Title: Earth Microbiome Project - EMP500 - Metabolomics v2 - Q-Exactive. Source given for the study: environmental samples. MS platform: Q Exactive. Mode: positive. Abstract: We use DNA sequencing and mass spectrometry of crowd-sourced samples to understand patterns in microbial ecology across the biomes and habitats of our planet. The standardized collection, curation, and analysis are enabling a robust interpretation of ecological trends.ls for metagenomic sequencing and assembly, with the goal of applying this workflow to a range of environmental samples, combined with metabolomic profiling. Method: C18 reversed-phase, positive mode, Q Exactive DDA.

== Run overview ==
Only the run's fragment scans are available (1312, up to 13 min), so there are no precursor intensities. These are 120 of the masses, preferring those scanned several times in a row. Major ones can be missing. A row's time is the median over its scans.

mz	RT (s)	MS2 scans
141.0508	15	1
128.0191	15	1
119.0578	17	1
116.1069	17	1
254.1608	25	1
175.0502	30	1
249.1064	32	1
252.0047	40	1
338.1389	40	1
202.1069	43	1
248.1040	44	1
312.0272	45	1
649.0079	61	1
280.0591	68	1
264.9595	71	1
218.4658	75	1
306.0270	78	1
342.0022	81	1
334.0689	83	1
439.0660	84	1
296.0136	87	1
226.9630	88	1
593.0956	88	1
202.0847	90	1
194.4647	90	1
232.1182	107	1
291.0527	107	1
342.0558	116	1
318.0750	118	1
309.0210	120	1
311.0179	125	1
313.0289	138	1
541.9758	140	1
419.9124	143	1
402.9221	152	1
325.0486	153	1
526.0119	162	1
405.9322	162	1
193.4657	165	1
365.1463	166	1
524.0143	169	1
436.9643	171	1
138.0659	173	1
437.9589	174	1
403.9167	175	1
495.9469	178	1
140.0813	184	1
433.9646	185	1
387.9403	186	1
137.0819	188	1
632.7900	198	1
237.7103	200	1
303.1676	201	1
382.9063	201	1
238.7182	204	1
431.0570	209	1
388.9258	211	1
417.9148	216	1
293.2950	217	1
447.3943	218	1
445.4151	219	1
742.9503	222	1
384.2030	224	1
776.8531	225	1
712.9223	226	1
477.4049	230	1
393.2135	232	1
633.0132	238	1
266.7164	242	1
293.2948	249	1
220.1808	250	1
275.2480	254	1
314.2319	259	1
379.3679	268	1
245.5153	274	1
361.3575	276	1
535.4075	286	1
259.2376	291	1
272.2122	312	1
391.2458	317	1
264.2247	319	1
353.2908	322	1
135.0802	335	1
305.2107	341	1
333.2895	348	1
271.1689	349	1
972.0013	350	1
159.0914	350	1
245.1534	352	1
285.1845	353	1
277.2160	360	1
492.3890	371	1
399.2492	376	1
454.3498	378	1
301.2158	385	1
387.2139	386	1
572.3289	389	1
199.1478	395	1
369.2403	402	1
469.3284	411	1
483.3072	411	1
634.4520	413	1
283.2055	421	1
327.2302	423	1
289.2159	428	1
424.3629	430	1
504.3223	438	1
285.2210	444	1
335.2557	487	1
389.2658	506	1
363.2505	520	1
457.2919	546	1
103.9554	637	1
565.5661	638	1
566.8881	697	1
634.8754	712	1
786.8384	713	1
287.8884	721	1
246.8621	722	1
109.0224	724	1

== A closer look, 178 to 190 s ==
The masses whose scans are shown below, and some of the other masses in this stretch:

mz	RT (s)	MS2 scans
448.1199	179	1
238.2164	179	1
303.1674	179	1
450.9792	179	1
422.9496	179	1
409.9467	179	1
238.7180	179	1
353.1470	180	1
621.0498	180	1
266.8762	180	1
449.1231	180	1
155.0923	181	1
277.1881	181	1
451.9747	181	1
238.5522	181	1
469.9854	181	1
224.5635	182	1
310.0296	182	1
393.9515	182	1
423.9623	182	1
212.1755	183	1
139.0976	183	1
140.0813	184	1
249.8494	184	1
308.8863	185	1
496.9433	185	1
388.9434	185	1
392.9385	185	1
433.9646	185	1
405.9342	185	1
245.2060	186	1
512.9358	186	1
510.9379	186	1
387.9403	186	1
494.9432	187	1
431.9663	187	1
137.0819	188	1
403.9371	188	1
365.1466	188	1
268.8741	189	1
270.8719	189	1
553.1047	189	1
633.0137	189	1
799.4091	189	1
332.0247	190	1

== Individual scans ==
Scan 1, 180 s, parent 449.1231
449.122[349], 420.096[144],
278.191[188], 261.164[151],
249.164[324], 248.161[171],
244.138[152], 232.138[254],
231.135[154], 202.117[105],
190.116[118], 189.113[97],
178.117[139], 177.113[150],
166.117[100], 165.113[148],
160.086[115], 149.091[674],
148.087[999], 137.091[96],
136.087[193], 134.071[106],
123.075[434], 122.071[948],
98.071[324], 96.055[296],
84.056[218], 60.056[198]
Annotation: Tentatively CN1C(=O)C(=Nc2nc(Cc3ccc4c(c3)OCO4)cn2C)NC1=NCCS(=O)(=O)O or a related isomer (C18H20N6O6S, [M+H]+). This scan alone may not settle the call.
Possible structures for C18H20N6O6S [M+H]+ (probability): CN1C(=O)C(=Nc2nc(Cc3ccc4c(c3)OCO4)cn2C)NC1=NCCS(=O)(=O)O, p=34%; other, p=66%

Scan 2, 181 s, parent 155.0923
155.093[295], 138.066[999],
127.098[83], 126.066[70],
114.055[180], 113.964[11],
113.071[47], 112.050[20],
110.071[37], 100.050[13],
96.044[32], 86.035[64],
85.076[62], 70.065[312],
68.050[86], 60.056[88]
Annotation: Fragments: 138.066 C6H8N3O+, 127.098 C5H11N4+, 126.066 C5H8N3O+, 85.076 C4H9N2+, 70.065 C4H8N+, 68.050 C4H6N+. Likely formula C6H10N4O ([M+H]+, ion C6H11N4O+).
Possible structures for C6H10N4O [M+H]+ (probability): 2-amino-4-(3-aminopropylidene)-1H-imidazol-5-one, NCCC=C1N=C(N)NC1=O, p=21%; other, p=79%

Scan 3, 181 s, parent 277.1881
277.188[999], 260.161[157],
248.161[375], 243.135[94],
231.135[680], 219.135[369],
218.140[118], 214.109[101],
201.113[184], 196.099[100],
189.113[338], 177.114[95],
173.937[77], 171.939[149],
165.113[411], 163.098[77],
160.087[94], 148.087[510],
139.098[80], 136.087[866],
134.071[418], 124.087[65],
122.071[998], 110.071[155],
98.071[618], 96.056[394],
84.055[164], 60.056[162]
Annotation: Peaks explained: 231.135 C11H15N6+, 136.087 C7H10N3+, 122.071 C6H8N3+. Likely formula C12H20N8 ([M+H]+, ion C12H21N8+).

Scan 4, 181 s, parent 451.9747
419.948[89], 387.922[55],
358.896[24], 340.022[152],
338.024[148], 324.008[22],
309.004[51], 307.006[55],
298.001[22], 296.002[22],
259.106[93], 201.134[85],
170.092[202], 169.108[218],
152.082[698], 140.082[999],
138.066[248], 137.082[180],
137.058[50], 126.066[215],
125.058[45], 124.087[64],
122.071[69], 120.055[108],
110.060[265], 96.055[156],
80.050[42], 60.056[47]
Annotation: Low-mass fragments fit 169.108 C7H13N4O+, 152.082 C7H10N3O+, 140.082 C6H10N3O+, 138.066 C6H8N3O+, 110.060 C6H8NO+.

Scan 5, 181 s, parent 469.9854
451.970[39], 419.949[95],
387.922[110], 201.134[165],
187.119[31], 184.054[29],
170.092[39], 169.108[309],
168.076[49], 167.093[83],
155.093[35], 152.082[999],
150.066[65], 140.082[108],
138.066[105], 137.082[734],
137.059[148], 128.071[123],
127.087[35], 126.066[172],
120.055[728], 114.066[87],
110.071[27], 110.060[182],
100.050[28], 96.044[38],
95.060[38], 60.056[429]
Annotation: Low-mass fragments fit 169.108 C7H13N4O+, 152.082 C7H10N3O+, 137.082 C6H9N4+, 120.055 C6H6N3+, 110.060 C6H8NO+.

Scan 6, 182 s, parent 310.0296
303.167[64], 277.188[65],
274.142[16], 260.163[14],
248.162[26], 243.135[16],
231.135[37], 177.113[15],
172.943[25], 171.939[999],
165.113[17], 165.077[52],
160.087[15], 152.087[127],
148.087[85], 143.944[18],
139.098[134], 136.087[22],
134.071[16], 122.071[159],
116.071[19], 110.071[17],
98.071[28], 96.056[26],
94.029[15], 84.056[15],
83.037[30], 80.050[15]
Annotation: Assigned product ions: 171.939 C5H3BrNO+, 148.087 C8H10N3+, 139.098 C6H11N4+, 122.071 C6H8N3+. Likely formula C11H12BrN5O ([M+H]+, ion C11H13BrN5O+).
Possible structures for C11H12BrN5O [M+H]+ (probability): Nc1ncc(CC=CNC(=O)c2cc(Br)c[nH]2)[nH]1, p=16%; N=c1[nH]cc(C=CCNC(=O)c2ccc(Br)[nH]2)[nH]1, p=8%; NC1=NCC(=CC2CN=C(c3cc(Br)c[nH]3)O2)N1, p=5%; other, p=71%

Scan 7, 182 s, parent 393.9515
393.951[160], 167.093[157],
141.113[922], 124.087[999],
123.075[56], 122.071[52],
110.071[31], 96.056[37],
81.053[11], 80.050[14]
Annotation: Low-mass fragments fit 167.093 C7H11N4O+, 141.113 C6H13N4+, 124.087 C6H10N3+, 122.071 C6H8N3+.

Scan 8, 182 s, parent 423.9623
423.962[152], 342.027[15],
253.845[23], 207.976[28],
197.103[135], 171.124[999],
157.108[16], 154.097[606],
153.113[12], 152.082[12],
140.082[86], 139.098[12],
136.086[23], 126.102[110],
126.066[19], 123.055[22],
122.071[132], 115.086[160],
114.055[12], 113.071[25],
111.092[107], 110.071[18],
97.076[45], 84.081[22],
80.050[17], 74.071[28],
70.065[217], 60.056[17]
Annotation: Low-mass fragments fit 171.124 C7H15N4O+, 154.097 C7H12N3O+, 122.071 C6H8N3+, 115.086 C5H11N2O+, 70.065 C4H8N+. Possible markers: 70.065 (proline immonium).

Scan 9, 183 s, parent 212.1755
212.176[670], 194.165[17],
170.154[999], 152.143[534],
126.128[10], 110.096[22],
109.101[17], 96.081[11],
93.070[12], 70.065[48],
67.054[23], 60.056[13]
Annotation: Likely formula C11H21N3O ([M+H]+, ion C11H22N3O+).

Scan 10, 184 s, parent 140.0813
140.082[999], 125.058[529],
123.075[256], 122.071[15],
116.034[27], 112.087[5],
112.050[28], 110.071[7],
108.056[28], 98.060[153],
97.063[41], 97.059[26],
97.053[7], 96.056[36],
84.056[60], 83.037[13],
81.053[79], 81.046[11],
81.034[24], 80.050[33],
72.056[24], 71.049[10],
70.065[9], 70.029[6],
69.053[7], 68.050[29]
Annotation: Low-mass fragments fit 98.060 C5H8NO+, 96.056 C4H6N3+, 84.056 C3H6N3+, 80.050 C5H6N+, 68.050 C4H6N+.

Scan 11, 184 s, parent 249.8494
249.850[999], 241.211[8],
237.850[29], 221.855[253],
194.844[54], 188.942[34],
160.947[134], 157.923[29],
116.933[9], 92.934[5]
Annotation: Fragments: 221.855 C4H2Br2N+, 194.844 C3HBr2+. Ion formula C5H2Br2NO+; adduct and structure open.
Possible structures for C5H3Br2NO2 [M+H-H2O]+ (probability): 4,5-dibromo-1H-pyrrole-2-carboxylic acid, O=C(O)c1cc(Br)c(Br)[nH]1, p=19%; other, p=81%

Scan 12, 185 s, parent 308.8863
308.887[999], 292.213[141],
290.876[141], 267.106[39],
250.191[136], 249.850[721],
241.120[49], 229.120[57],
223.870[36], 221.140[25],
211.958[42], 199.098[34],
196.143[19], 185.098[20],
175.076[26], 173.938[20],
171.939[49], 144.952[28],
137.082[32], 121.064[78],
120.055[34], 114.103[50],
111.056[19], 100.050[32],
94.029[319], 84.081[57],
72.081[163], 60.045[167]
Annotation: Losses from the precursor: H2O to 290.876. Peaks explained: 290.876 C7H5Br2N2O+, 249.850 C5H2Br2NO+, 223.870 C4H4Br2N+, 171.939 C5H3BrNO+, 94.029 C5H4NO+, 60.045 C2H6NO+. Likely formula C7H6Br2N2O2 ([M+H]+, ion C7H7Br2N2O2+).

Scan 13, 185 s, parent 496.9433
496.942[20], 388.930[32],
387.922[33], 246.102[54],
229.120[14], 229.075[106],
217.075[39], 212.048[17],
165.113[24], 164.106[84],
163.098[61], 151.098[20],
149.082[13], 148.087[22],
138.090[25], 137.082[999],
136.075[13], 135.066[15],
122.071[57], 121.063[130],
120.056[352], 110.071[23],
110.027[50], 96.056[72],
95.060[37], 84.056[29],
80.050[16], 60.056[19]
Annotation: Low-mass fragments fit 163.098 C8H11N4+, 137.082 C6H9N4+, 122.071 C6H8N3+, 120.056 C6H6N3+, 96.056 C4H6N3+.

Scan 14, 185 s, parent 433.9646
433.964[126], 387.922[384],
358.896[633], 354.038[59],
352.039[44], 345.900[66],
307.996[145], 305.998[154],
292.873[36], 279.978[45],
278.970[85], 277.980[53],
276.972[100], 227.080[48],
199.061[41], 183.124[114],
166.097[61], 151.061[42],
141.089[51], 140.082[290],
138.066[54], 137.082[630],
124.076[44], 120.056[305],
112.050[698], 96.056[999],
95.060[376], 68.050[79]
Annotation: Losses from the precursor: C2H6O to 387.922. Low-mass fragments fit 137.082 C6H9N4+, 120.056 C6H6N3+, 112.050 C4H6N3O+, 96.056 C4H6N3+, 95.060 C5H7N2+.

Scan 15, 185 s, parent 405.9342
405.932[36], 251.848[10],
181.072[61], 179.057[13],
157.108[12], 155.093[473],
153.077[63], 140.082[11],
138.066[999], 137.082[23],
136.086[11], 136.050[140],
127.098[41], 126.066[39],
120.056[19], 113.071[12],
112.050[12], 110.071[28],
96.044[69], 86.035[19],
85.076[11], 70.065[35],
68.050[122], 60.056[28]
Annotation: Low-mass fragments fit 155.093 C6H11N4O+, 153.077 C6H9N4O+, 138.066 C6H8N3O+, 96.044 C5H6NO+, 68.050 C4H6N+.

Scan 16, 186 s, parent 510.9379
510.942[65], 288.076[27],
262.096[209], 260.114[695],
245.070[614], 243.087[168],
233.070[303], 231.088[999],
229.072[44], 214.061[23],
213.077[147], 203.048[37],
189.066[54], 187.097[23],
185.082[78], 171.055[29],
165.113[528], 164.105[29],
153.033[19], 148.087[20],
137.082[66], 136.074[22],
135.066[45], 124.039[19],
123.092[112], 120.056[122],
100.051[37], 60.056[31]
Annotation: Low-mass fragments fit 165.113 C8H13N4+, 137.082 C6H9N4+, 123.092 C7H11N2+, 120.056 C6H6N3+.

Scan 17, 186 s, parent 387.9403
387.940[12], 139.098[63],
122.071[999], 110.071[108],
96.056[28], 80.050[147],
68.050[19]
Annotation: Assigned ions: 139.098 C6H11N4+, 122.071 C6H8N3+, 110.071 C5H8N3+, 96.056 C4H6N3+, 80.050 C5H6N+, 68.050 C4H6N+. [M+H]+, C11H11Br2N5O, Nc1nc(C=CCNC(=O)c2cc(Br)c(Br)[nH]2)c[nH]1, Oroidin - CASMI2016 Category 1 - Challenge 7 [level 2]

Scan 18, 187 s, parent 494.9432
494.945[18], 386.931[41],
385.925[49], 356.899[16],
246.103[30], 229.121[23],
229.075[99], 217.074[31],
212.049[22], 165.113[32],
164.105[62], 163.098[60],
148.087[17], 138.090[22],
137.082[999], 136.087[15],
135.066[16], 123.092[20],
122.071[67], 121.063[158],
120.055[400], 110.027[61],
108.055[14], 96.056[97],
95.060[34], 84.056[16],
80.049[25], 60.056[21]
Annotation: Low-mass fragments fit 163.098 C8H11N4+, 137.082 C6H9N4+, 122.071 C6H8N3+, 120.055 C6H6N3+, 96.056 C4H6N3+.

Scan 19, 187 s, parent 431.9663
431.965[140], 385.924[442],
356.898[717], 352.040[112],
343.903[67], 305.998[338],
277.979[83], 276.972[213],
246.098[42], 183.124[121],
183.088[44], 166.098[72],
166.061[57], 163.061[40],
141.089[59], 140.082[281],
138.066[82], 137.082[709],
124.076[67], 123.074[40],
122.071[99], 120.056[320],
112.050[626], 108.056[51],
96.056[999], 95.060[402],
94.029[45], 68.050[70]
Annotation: Losses from the precursor: C2H6O to 385.924. Low-mass fragments fit 137.082 C6H9N4+, 120.056 C6H6N3+, 112.050 C4H6N3O+, 96.056 C4H6N3+, 95.060 C5H7N2+.

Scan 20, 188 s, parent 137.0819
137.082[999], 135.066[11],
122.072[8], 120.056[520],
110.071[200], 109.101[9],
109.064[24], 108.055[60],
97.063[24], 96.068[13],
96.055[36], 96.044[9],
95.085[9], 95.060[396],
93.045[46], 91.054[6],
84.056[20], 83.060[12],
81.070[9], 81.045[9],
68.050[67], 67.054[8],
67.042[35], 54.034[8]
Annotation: Ion formula C6H9N4+; adduct and structure open.

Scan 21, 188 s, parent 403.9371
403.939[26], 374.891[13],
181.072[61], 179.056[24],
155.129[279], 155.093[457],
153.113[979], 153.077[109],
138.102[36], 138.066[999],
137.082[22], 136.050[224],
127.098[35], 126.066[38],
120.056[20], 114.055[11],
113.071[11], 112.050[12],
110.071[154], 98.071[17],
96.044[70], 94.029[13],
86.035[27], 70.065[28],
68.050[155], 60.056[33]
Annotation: Low-mass fragments fit 155.129 C7H15N4+, 155.093 C6H11N4O+, 153.113 C7H13N4+, 138.066 C6H8N3O+, 68.050 C4H6N+.

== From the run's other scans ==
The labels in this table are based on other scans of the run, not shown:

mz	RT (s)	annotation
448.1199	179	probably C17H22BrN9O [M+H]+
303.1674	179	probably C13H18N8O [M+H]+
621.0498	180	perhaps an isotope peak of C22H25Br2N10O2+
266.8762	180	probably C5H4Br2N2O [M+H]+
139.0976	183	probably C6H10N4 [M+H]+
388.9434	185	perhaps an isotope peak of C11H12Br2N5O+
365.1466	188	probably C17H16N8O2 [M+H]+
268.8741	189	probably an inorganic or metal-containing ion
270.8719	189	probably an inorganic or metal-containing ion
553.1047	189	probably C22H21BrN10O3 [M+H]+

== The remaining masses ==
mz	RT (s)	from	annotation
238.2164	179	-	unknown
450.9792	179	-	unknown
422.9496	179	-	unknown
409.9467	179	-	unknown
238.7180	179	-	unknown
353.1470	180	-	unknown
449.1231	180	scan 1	tentatively CN1C(=O)C(=Nc2nc(Cc3ccc4c(c3)OCO4)cn2C)NC1=NCCS(=O)(=O)O or an isomer, C18H20N6O6S [M+H]+
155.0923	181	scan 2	probably C6H10N4O [M+H]+
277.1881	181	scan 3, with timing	probably [2M+H]+ of the molecule that gives 139.0976 (C6H10N4)
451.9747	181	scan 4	unknown
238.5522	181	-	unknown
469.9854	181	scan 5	unknown
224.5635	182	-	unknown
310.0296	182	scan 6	probably C11H12BrN5O [M+H]+
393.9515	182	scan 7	unknown
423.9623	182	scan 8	unknown
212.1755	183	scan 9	probably C11H21N3O [M+H]+
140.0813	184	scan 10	unknown
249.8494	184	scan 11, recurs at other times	C5H2Br2NO+ (perhaps background, or a peak's tail)
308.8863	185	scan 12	probably C7H6Br2N2O2 [M+H]+
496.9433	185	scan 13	unknown
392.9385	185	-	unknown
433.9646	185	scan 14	unknown
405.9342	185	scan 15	unknown
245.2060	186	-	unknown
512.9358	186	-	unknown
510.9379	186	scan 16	unknown
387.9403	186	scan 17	putatively Oroidin - CASMI2016 Category 1 - Challenge 7, C11H11Br2N5O [M+H]+
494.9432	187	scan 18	unknown
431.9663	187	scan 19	unknown
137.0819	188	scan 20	C6H9N4+
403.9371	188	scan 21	unknown
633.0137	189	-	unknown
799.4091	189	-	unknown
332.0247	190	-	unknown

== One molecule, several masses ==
- At 183 s, 2 masses probably come from one molecule, C6H10N4: 139.0976 [M+H]+ and 277.1881 [2M+H]+.